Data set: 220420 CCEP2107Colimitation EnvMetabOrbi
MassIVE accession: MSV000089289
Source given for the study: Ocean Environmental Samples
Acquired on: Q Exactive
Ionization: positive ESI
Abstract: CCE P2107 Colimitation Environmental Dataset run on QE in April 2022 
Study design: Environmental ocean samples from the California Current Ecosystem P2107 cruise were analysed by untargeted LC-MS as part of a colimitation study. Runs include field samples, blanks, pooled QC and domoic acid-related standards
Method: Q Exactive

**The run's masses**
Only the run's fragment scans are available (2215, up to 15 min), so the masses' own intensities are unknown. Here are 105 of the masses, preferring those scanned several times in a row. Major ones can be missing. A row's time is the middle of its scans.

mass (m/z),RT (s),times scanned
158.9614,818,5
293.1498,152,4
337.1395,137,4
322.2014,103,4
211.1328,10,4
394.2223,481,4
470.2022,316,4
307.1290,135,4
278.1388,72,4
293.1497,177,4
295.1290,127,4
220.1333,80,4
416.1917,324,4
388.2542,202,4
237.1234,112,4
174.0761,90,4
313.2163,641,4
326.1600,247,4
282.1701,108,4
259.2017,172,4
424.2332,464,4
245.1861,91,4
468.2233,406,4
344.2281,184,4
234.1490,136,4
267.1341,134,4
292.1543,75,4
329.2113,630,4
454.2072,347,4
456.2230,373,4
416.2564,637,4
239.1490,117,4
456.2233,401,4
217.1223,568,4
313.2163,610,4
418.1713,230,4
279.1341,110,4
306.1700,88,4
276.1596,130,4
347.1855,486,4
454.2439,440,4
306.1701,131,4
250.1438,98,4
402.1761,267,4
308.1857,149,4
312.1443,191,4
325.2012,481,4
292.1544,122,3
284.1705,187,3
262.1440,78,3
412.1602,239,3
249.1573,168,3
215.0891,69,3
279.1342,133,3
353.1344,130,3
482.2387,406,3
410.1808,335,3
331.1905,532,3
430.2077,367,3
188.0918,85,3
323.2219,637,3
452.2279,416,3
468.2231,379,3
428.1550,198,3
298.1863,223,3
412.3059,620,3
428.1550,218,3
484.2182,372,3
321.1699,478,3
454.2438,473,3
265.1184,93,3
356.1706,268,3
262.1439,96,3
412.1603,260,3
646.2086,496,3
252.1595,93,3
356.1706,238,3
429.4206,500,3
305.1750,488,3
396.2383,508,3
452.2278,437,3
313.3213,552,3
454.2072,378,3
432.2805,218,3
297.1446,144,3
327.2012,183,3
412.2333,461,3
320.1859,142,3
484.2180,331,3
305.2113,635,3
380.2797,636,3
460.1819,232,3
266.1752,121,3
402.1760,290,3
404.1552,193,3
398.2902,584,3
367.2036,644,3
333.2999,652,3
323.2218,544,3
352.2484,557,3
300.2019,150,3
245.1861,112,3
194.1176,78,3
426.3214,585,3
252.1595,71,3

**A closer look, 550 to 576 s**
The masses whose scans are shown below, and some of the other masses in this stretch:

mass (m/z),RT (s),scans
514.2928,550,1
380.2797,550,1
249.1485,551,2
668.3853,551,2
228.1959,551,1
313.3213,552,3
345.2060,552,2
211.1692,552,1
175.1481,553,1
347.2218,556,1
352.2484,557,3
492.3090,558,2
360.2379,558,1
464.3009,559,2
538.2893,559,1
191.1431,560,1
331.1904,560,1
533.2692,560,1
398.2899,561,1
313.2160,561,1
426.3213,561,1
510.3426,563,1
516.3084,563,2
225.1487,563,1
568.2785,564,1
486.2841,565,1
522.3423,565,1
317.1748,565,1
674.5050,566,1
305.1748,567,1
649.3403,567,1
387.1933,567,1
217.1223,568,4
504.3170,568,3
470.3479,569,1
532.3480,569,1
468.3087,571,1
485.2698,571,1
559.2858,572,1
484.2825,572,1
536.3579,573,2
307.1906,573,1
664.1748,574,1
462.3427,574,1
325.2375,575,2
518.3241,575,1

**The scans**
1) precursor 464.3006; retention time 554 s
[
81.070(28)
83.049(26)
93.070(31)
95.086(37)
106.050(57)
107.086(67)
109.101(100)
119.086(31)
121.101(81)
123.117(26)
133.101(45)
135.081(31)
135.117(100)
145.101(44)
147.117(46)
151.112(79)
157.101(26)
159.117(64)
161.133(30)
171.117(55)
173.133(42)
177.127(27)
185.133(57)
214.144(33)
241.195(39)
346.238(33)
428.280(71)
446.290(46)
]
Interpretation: Composition C26H42NO6+; not identified further. (p = 1.00).
Peak formulas, by exact mass:
- 446.290: C26H40NO5+ (loss of H2O)
- 428.280: C26H38NO4+ (loss of 2 H2O)
- 346.238: C21H32NO3+
- 241.195: C18H25+
- 214.144: C11H20NO3+
- 185.133: C14H17+
- 177.127: C12H17O+
- 173.133: C13H17+
- 171.117: C13H15+
- 161.133: C12H17+
- 159.117: C12H15+
- 157.101: C12H13+
- 151.112: C10H15O+
- 147.117: C11H15+
- 145.101: C11H13+
- 135.117: C10H15+
- 135.081: C9H11O+
- 133.101: C10H13+
- 123.117: C9H15+
- 121.101: C9H13+
- 119.086: C9H11+
- 109.101: C8H13+
- 107.086: C8H11+
- 106.050: C3H8NO3+
- 95.086: C7H11+
- 93.070: C7H9+
- 83.049: C5H7O+
- 81.070: C6H9+

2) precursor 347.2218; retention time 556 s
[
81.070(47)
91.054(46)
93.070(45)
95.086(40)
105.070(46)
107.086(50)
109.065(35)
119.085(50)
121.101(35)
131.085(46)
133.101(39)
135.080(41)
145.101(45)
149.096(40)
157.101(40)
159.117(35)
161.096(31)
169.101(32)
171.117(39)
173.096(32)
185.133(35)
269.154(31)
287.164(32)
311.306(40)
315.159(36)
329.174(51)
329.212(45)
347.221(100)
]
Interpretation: C21H31O4+; most likely C21H30O4 as [M+H]+. No structure assigned. (p = 0.84).
Peak formulas, by exact mass:
- 347.221: precursor
- 329.212: C21H29O3+ (loss of H2O)
- 287.164: C18H23O3+ (loss of C3H8O)
- 269.154: C18H21O2+
- 185.133: C14H17+
- 173.096: C12H13O+
- 171.117: C13H15+
- 169.101: C13H13+
- 161.096: C11H13O+
- 159.117: C12H15+
- 157.101: C12H13+
- 149.096: C10H13O+
- 145.101: C11H13+
- 135.080: C9H11O+
- 133.101: C10H13+
- 131.085: C10H11+
- 121.101: C9H13+
- 119.085: C9H11+
- 109.065: C7H9O+
- 107.086: C8H11+
- 105.070: C8H9+
- 95.086: C7H11+
- 93.070: C7H9+
- 91.054: C7H7+
- 81.070: C6H9+
Ranked candidates for C21H30O4 [M+H]+:
- Corticosterone, CC12CCC(=O)C=C1CCC1C2C(O)CC2(C)C(C(=O)CO)CCC12, p=14%
- COC(=O)C1=CCCC(C)=CC2OCC(C)=C2CCC2(C)OC2CC1, p=3%
- not listed, p=83%

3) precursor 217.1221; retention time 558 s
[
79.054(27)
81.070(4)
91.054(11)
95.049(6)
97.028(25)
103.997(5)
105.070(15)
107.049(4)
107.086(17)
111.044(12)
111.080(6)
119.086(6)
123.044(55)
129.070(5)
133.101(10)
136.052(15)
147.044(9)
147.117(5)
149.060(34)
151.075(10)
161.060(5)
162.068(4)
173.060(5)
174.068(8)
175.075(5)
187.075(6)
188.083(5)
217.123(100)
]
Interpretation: Composition C14H17O2+; not identified further. (p = 1.00).
Peak formulas, by exact mass:
- 217.123: precursor
- 187.075: C12H11O2+ (loss of C2H6)
- 175.075: C11H11O2+ (loss of C3H6)
- 174.068: C11H10O2+•
- 173.060: C11H9O2+ (loss of C3H8)
- 161.060: C10H9O2+ (loss of C4H8)
- 151.075: C9H11O2+ (loss of C5H6)
- 149.060: C9H9O2+ (loss of C5H8)
- 147.117: C11H15+ (loss of C3H2O2)
- 147.044: C9H7O2+ (loss of C5H10)
- 136.052: C8H8O2+•
- 133.101: C10H13+ (loss of C4H4O2)
- 129.070: C10H9+ (loss of C4H8O2)
- 123.044: C7H7O2+ (loss of C7H10)
- 119.086: C9H11+ (loss of C5H6O2)
- 111.080: C7H11O+
- 111.044: C6H7O2+
- 107.086: C8H11+
- 107.049: C7H7O+
- 105.070: C8H9+
- 97.028: C5H5O2+
- 95.049: C6H7O+
- 91.054: C7H7+
- 81.070: C6H9+
- 79.054: C6H7+

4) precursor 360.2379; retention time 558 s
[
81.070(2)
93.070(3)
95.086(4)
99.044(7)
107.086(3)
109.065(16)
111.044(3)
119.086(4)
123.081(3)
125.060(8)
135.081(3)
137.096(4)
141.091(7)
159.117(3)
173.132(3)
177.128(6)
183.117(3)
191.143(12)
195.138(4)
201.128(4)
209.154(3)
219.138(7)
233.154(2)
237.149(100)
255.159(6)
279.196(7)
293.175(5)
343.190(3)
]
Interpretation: Ion formula probably C18H34NO6+. This ion alone may not settle the call. Much of the strong signal is not assigned to this ion.

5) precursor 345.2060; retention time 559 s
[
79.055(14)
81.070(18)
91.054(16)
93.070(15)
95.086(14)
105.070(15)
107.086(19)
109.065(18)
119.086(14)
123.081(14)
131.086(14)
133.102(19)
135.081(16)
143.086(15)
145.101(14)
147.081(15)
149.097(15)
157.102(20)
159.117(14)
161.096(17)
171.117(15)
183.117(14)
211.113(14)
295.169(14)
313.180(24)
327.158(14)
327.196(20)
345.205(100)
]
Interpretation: Composition C21H29O4+; not identified further. (p = 1.00).
Peak formulas, by exact mass:
- 345.205: precursor
- 327.196: C21H27O3+ (loss of H2O)
- 313.180: C20H25O3+ (loss of CH4O)
- 295.169: C20H23O2+
- 211.113: C15H15O+
- 183.117: C14H15+
- 171.117: C13H15+
- 161.096: C11H13O+
- 159.117: C12H15+
- 157.102: C12H13+
- 149.097: C10H13O+
- 147.081: C10H11O+
- 145.101: C11H13+
- 143.086: C11H11+
- 135.081: C9H11O+
- 133.102: C10H13+
- 131.086: C10H11+
- 123.081: C8H11O+
- 119.086: C9H11+
- 109.065: C7H9O+
- 107.086: C8H11+
- 105.070: C8H9+
- 95.086: C7H11+
- 93.070: C7H9+
- 91.054: C7H7+
- 81.070: C6H9+
- 79.055: C6H7+

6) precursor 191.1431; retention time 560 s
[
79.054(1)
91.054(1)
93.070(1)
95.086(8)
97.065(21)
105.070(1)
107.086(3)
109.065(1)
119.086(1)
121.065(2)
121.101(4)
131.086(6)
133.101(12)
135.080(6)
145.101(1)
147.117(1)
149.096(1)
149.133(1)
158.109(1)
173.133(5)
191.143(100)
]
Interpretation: C13H19O+; most likely C13H18O as [M+H]+. No structure assigned. (p = 0.89).
Peak formulas, by exact mass:
- 191.143: precursor
- 173.133: C13H17+ (loss of H2O)
- 149.133: C11H17+ (loss of C2H2O)
- 149.096: C10H13O+ (loss of C3H6)
- 147.117: C11H15+ (loss of C2H4O)
- 145.101: C11H13+ (loss of C2H6O)
- 135.080: C9H11O+ (loss of C4H8)
- 133.101: C10H13+ (loss of C3H6O)
- 131.086: C10H11+ (loss of C3H8O)
- 121.101: C9H13+ (loss of C4H6O)
- 121.065: C8H9O+ (loss of C5H10)
- 119.086: C9H11+ (loss of C4H8O)
- 109.065: C7H9O+ (loss of C6H10)
- 107.086: C8H11+ (loss of C5H8O)
- 105.070: C8H9+ (loss of C5H10O)
- 97.065: C6H9O+ (loss of C7H10)
- 95.086: C7H11+ (loss of C6H8O)
- 93.070: C7H9+ (loss of C6H10O)
Ranked candidates for C13H18O [M+H]+:
- 4a,5,6-trimethyl-3,4,5,6-tetrahydronaphthalen-2-one, CC1C=CC2=CC(=O)CCC2(C)C1C, p=11%
- 4a,6,6-trimethyl-4,5-dihydro-3H-naphthalen-2-one, CC1(C)C=CC2=CC(=O)CCC2(C)C1, p=11%
- not listed, p=78%

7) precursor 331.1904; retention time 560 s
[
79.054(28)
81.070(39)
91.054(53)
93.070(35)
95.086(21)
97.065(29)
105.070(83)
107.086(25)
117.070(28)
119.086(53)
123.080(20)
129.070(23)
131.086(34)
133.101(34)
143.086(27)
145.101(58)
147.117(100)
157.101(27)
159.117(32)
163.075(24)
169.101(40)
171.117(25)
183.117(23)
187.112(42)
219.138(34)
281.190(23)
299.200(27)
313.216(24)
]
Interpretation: Composition C20H27O4+; not identified further. (p = 1.00).
Peak formulas, by exact mass:
- 219.138: C14H19O2+
- 187.112: C13H15O+
- 183.117: C14H15+
- 171.117: C13H15+
- 169.101: C13H13+
- 163.075: C10H11O2+
- 159.117: C12H15+
- 157.101: C12H13+
- 147.117: C11H15+
- 145.101: C11H13+
- 143.086: C11H11+
- 133.101: C10H13+
- 131.086: C10H11+
- 129.070: C10H9+
- 123.080: C8H11O+
- 119.086: C9H11+
- 117.070: C9H9+
- 107.086: C8H11+
- 105.070: C8H9+
- 97.065: C6H9O+
- 95.086: C7H11+
- 93.070: C7H9+
- 91.054: C7H7+
- 81.070: C6H9+
- 79.054: C6H7+

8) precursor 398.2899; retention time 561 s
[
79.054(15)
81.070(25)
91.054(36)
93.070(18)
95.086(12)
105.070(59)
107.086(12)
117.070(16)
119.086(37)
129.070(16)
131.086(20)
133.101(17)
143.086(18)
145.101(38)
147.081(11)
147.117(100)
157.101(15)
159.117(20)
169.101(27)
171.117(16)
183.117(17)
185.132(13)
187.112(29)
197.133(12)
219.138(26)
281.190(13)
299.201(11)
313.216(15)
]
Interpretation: C22H40NO5+; most likely C22H36O5 as [M+NH4]+. No structure assigned. (p = 0.97).
Peak formulas, by exact mass:
- 313.216: C21H29O2+
- 299.201: C20H27O2+
- 281.190: C20H25O+
- 197.133: C15H17+
- 187.112: C13H15O+
- 185.132: C14H17+
- 183.117: C14H15+
- 171.117: C13H15+
- 169.101: C13H13+
- 159.117: C12H15+
- 157.101: C12H13+
- 147.117: C11H15+
- 147.081: C10H11O+
- 145.101: C11H13+
- 143.086: C11H11+
- 133.101: C10H13+
- 131.086: C10H11+
- 129.070: C10H9+
- 119.086: C9H11+
- 117.070: C9H9+
- 107.086: C8H11+
- 105.070: C8H9+
- 95.086: C7H11+
- 93.070: C7H9+
- 91.054: C7H7+
- 81.070: C6H9+
- 79.054: C6H7+

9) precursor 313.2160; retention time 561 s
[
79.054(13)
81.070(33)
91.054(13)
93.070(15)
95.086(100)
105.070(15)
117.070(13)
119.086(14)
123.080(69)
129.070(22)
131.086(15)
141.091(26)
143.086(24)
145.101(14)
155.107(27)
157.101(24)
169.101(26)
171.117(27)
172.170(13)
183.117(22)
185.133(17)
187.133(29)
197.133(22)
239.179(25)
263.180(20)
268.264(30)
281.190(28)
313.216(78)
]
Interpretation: Composition C21H29O2+; not identified further. (p = 1.00).
Peak formulas, by exact mass:
- 313.216: precursor
- 281.190: C20H25O+ (loss of CH4O)
- 263.180: C20H23+
- 239.179: C18H23+ (loss of C3H6O2)
- 197.133: C15H17+
- 185.133: C14H17+
- 183.117: C14H15+
- 171.117: C13H15+
- 169.101: C13H13+
- 157.101: C12H13+
- 155.107: C9H15O2+
- 145.101: C11H13+
- 143.086: C11H11+
- 141.091: C8H13O2+
- 131.086: C10H11+
- 129.070: C10H9+
- 123.080: C8H11O+
- 119.086: C9H11+
- 117.070: C9H9+
- 105.070: C8H9+
- 95.086: C7H11+
- 93.070: C7H9+
- 91.054: C7H7+
- 81.070: C6H9+
- 79.054: C6H7+

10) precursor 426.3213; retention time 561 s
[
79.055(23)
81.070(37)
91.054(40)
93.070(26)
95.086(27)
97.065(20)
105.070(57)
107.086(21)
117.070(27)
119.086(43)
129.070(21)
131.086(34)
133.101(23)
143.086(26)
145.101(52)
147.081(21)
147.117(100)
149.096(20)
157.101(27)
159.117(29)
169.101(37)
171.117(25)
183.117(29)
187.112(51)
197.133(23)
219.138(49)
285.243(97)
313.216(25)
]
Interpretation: C24H44NO5+; most likely C24H40O5 as [M+NH4]+. No structure assigned. (p = 0.93).
Peak formulas, by exact mass:
- 313.216: C21H29O2+
- 285.243: C17H33O3+
- 219.138: C14H19O2+
- 197.133: C15H17+
- 187.112: C13H15O+
- 183.117: C14H15+
- 171.117: C13H15+
- 169.101: C13H13+
- 159.117: C12H15+
- 157.101: C12H13+
- 149.096: C10H13O+
- 147.117: C11H15+
- 147.081: C10H11O+
- 145.101: C11H13+
- 143.086: C11H11+
- 133.101: C10H13+
- 131.086: C10H11+
- 129.070: C10H9+
- 119.086: C9H11+
- 117.070: C9H9+
- 107.086: C8H11+
- 105.070: C8H9+
- 97.065: C6H9O+
- 95.086: C7H11+
- 93.070: C7H9+
- 91.054: C7H7+
- 81.070: C6H9+
- 79.055: C6H7+

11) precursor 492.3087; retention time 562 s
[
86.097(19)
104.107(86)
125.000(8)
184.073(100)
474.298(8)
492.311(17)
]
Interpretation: Level 3: LPC 16:2 | C24H46NO7P | [M+H]+.
Peak formulas, by exact mass:
- 492.311: precursor
- 474.298: C24H45NO6P+ (loss of H2O)
- 184.073: C5H15NO4P+
- 125.000: C2H6O4P+
- 104.107: C5H14NO+
- 86.097: C5H12N+

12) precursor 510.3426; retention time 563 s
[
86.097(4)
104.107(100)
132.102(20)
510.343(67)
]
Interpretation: [M+H]+ of C28H47NO7; probably LDGCC 18:4, CCC=CCC=CCC=CCC=CCCCCC(=O)OCC(O)COC(OCC[N+](C)(C)C)C(=O)[O-] or a near isomer. (p = 0.78). Class: Fatty Acyls.
Peak formulas, by exact mass:
- 510.343: precursor
- 132.102: C6H14NO2+
- 104.107: C5H14NO+

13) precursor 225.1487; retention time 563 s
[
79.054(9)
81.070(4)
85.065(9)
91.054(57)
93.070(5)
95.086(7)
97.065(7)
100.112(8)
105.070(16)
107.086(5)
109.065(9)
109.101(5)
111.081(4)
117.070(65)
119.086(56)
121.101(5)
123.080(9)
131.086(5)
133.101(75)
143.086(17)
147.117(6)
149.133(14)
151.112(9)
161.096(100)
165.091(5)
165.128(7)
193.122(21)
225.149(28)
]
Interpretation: Composition C13H21O3+; not identified further. (p = 1.00).
Peak formulas, by exact mass:
- 225.149: precursor
- 193.122: C12H17O2+ (loss of CH4O)
- 165.128: C11H17O+ (loss of C2H4O2)
- 165.091: C10H13O2+ (loss of C3H8O)
- 161.096: C11H13O+
- 151.112: C10H15O+ (loss of C3H6O2)
- 149.133: C11H17+ (loss of C2H4O3)
- 147.117: C11H15+ (loss of C2H6O3)
- 143.086: C11H11+
- 133.101: C10H13+ (loss of C3H8O3)
- 131.086: C10H11+
- 123.080: C8H11O+
- 121.101: C9H13+
- 119.086: C9H11+
- 117.070: C9H9+
- 109.101: C8H13+
- 109.065: C7H9O+
- 107.086: C8H11+
- 105.070: C8H9+
- 97.065: C6H9O+
- 95.086: C7H11+
- 93.070: C7H9+
- 91.054: C7H7+
- 85.065: C5H9O+
- 79.054: C6H7+

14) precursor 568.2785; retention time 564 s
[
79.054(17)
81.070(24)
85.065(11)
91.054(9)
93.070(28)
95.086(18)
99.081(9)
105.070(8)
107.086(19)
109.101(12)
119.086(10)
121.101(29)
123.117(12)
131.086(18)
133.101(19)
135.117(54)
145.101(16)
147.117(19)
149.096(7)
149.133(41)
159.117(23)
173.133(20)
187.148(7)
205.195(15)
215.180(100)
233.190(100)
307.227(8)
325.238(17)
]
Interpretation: Tentatively the lipid SQMG 16:3 (C25H42O11S, [M+NH4]+). (p = 0.73).
Peak formulas, by exact mass:
- 325.238: C19H33O4+
- 307.227: C19H31O3+
- 233.190: C16H25O+
- 215.180: C16H23+
- 205.195: C15H25+
- 187.148: C14H19+
- 173.133: C13H17+
- 159.117: C12H15+
- 149.133: C11H17+
- 149.096: C10H13O+
- 147.117: C11H15+
- 145.101: C11H13+
- 135.117: C10H15+
- 133.101: C10H13+
- 131.086: C10H11+
- 123.117: C9H15+
- 121.101: C9H13+
- 119.086: C9H11+
- 109.101: C8H13+
- 107.086: C8H11+
- 105.070: C8H9+
- 99.081: C6H11O+
- 95.086: C7H11+
- 93.070: C7H9+
- 91.054: C7H7+
- 85.065: C5H9O+
- 81.070: C6H9+
- 79.054: C6H7+

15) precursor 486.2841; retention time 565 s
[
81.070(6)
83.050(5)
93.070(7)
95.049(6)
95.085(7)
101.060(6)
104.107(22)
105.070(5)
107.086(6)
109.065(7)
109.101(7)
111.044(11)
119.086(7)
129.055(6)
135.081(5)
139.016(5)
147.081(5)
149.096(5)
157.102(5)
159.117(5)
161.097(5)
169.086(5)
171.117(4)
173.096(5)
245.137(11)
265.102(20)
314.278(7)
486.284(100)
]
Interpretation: Ion formula probably C26H41NNaO6+. This ion alone may not settle the call. (p = 0.74).
Peak formulas, by exact mass:
- 486.284: precursor
- 173.096: C12H13O+
- 171.117: C13H15+
- 169.086: C9H13O3+
- 161.097: C11H13O+
- 159.117: C12H15+
- 157.102: C12H13+
- 149.096: C10H13O+
- 147.081: C10H11O+
- 135.081: C9H11O+
- 129.055: C6H9O3+
- 119.086: C9H11+
- 111.044: C6H7O2+
- 109.101: C8H13+
- 109.065: C7H9O+
- 107.086: C8H11+
- 105.070: C8H9+
- 104.107: C5H14NO+
- 101.060: C5H9O2+
- 95.085: C7H11+
- 95.049: C6H7O+
- 93.070: C7H9+
- 83.050: C5H7O+
- 81.070: C6H9+

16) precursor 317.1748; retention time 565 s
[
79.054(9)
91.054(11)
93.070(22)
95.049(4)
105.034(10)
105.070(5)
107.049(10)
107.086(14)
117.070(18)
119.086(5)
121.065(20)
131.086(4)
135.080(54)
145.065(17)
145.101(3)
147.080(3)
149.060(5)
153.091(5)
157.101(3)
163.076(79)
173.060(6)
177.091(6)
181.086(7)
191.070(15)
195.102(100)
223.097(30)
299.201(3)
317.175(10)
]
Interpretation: C19H25O4+; most likely C19H24O4 as [M+H]+. No structure assigned. (p = 0.73).
Peak formulas, by exact mass:
- 317.175: precursor
- 223.097: C12H15O4+ (loss of C7H10)
- 195.102: C11H15O3+
- 191.070: C11H11O3+
- 181.086: C10H13O3+
- 177.091: C11H13O2+
- 173.060: C11H9O2+
- 163.076: C10H11O2+
- 153.091: C9H13O2+
- 149.060: C9H9O2+
- 145.065: C10H9O+
- 135.080: C9H11O+
- 121.065: C8H9O+
- 119.086: C9H11+
- 117.070: C9H9+
- 107.086: C8H11+
- 107.049: C7H7O+
- 105.070: C8H9+
- 105.034: C7H5O+
- 93.070: C7H9+
- 91.054: C7H7+
- 79.054: C6H7+

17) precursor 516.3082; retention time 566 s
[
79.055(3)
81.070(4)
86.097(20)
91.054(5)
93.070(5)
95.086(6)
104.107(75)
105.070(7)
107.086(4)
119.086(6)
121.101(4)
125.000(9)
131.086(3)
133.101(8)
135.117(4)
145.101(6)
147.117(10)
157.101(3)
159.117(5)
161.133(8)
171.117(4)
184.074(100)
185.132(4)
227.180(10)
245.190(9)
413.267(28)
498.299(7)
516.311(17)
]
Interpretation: lysophosphatidylcholine; LPC 18:4; C26H46NO7P; [M+H]+.
Peak formulas, by exact mass:
- 516.311: precursor
- 498.299: C26H45NO6P+ (loss of H2O)
- 413.267: C19H42O7P+
- 245.190: C17H25O+
- 227.180: C17H23+
- 184.074: C5H15NO4P+
- 171.117: C13H15+
- 161.133: C12H17+
- 159.117: C12H15+
- 147.117: C11H15+
- 145.101: C11H13+
- 135.117: C10H15+
- 133.101: C10H13+
- 125.000: C2H6O4P+
- 121.101: C9H13+
- 119.086: C9H11+
- 105.070: C8H9+
- 104.107: C5H14NO+
- 95.086: C7H11+
- 93.070: C7H9+
- 91.054: C7H7+
- 86.097: C5H12N+
- 81.070: C6H9+

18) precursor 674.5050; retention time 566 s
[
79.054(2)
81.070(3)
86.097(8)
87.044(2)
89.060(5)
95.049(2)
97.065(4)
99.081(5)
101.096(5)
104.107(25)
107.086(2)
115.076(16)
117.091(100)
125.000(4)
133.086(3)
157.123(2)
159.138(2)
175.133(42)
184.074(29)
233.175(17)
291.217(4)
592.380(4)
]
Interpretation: Composition C33H72NO12+; not identified further. (p = 0.97). Class: Organooxygen compounds.
Peak formulas, by exact mass:
- 233.175: C12H25O4+
- 175.133: C9H19O3+
- 117.091: C6H13O2+
- 115.076: C6H11O2+
- 101.096: C6H13O+
- 99.081: C6H11O+
- 89.060: C4H9O2+

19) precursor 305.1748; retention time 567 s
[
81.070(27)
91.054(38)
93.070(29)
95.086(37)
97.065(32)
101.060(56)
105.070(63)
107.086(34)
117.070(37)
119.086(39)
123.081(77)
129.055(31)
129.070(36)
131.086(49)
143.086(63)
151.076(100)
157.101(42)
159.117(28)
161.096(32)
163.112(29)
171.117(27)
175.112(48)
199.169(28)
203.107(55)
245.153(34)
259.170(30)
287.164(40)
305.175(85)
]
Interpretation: Composition C18H25O4+; not identified further. (p = 1.00).
Peak formulas, by exact mass:
- 305.175: precursor
- 287.164: C18H23O3+ (loss of H2O)
- 259.170: C17H23O2+ (loss of CH2O2)
- 245.153: C16H21O2+ (loss of C2H4O2)
- 203.107: C13H15O2+
- 175.112: C12H15O+
- 171.117: C13H15+
- 163.112: C11H15O+
- 161.096: C11H13O+
- 159.117: C12H15+
- 157.101: C12H13+
- 151.076: C9H11O2+
- 143.086: C11H11+
- 131.086: C10H11+
- 129.070: C10H9+
- 129.055: C6H9O3+
- 123.081: C8H11O+
- 119.086: C9H11+
- 117.070: C9H9+
- 107.086: C8H11+
- 105.070: C8H9+
- 101.060: C5H9O2+
- 97.065: C6H9O+
- 95.086: C7H11+
- 93.070: C7H9+
- 91.054: C7H7+
- 81.070: C6H9+

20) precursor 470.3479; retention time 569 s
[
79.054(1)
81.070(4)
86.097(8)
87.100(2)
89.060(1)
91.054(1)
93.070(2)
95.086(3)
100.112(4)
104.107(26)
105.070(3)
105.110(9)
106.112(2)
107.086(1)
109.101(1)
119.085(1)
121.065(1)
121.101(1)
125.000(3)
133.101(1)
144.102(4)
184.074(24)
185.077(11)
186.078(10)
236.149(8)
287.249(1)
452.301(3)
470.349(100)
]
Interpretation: [M+H]+ of LDGTS 16:2, C26H47NO6 (rule-based lipid annotation).
Peak formulas, by exact mass:
- 470.349: precursor
- 236.149: C10H22NO5+
- 144.102: C7H14NO2+
- 133.101: C10H13+
- 121.101: C9H13+
- 121.065: C8H9O+
- 109.101: C8H13+
- 107.086: C8H11+
- 105.070: C8H9+
- 100.112: C6H14N+
- 95.086: C7H11+
- 93.070: C7H9+
- 91.054: C7H7+
- 81.070: C6H9+
- 79.054: C6H7+

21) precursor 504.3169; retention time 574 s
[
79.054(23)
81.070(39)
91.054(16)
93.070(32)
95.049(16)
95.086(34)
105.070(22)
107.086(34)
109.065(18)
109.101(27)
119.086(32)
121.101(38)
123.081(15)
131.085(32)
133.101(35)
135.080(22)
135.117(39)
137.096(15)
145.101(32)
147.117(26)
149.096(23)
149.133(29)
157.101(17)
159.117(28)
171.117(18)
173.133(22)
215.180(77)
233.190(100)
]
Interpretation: C25H46NO9+; most likely C25H42O9 as [M+NH4]+. No structure assigned. (p = 0.90).
Peak formulas, by exact mass:
- 233.190: C16H25O+
- 215.180: C16H23+
- 173.133: C13H17+
- 171.117: C13H15+
- 159.117: C12H15+
- 157.101: C12H13+
- 149.133: C11H17+
- 149.096: C10H13O+
- 147.117: C11H15+
- 145.101: C11H13+
- 137.096: C9H13O+
- 135.117: C10H15+
- 135.080: C9H11O+
- 133.101: C10H13+
- 131.085: C10H11+
- 123.081: C8H11O+
- 121.101: C9H13+
- 119.086: C9H11+
- 109.101: C8H13+
- 109.065: C7H9O+
- 107.086: C8H11+
- 105.070: C8H9+
- 95.086: C7H11+
- 95.049: C6H7O+
- 93.070: C7H9+
- 91.054: C7H7+
- 81.070: C6H9+
- 79.054: C6H7+

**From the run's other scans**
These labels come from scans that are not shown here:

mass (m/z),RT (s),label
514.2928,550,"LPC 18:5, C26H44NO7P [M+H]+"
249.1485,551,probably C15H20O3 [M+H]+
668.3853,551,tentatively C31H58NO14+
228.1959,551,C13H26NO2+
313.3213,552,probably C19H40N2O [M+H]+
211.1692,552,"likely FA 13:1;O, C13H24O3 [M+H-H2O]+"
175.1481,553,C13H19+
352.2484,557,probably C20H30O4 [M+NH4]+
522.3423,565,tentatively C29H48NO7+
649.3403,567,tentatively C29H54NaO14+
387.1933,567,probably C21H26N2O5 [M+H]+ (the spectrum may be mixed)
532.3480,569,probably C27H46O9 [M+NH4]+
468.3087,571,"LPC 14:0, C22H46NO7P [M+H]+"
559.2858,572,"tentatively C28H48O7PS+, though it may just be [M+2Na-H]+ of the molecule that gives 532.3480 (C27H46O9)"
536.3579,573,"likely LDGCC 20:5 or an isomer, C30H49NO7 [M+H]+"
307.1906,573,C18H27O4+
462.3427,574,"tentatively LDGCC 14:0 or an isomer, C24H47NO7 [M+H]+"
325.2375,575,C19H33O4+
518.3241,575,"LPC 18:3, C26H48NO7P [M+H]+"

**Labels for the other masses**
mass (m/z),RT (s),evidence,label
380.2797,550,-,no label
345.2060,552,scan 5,C21H29O4+
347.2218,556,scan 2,probably C21H30O4 [M+H]+
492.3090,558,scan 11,"LPC 16:2, C24H46NO7P [M+H]+"
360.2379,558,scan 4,tentatively C18H34NO6+ (the spectrum may be mixed)
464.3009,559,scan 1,C26H42NO6+
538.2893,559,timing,probably [M+Na]+ of the molecule that gives 516.3084 (LPC 18:4)
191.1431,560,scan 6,probably C13H18O [M+H]+
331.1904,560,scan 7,C20H27O4+
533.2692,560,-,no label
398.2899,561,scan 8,probably C22H36O5 [M+NH4]+
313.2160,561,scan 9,C21H29O2+
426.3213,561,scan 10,probably C24H40O5 [M+NH4]+
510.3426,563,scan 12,"likely LDGCC 18:4 or an isomer, C28H47NO7 [M+H]+"
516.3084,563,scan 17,"LPC 18:4, C26H46NO7P [M+H]+"
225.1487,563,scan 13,C13H21O3+
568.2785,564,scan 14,"tentatively SQMG 16:3, C25H42O11S [M+NH4]+"
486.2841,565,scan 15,tentatively C26H41NNaO6+
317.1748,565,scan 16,probably C19H24O4 [M+H]+
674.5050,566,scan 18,C33H72NO12+
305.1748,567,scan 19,C18H25O4+
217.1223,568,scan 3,C14H17O2+
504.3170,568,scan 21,probably C25H42O9 [M+NH4]+
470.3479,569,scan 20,"LDGTS 16:2, C26H47NO6 [M+H]+"
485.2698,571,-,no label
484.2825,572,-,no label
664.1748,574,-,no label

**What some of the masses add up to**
- At 563 s, 2 masses probably come from one molecule, LPC 18:4 (C26H46NO7P): 516.3084 [M+H]+ and 538.2893 [M+Na]+.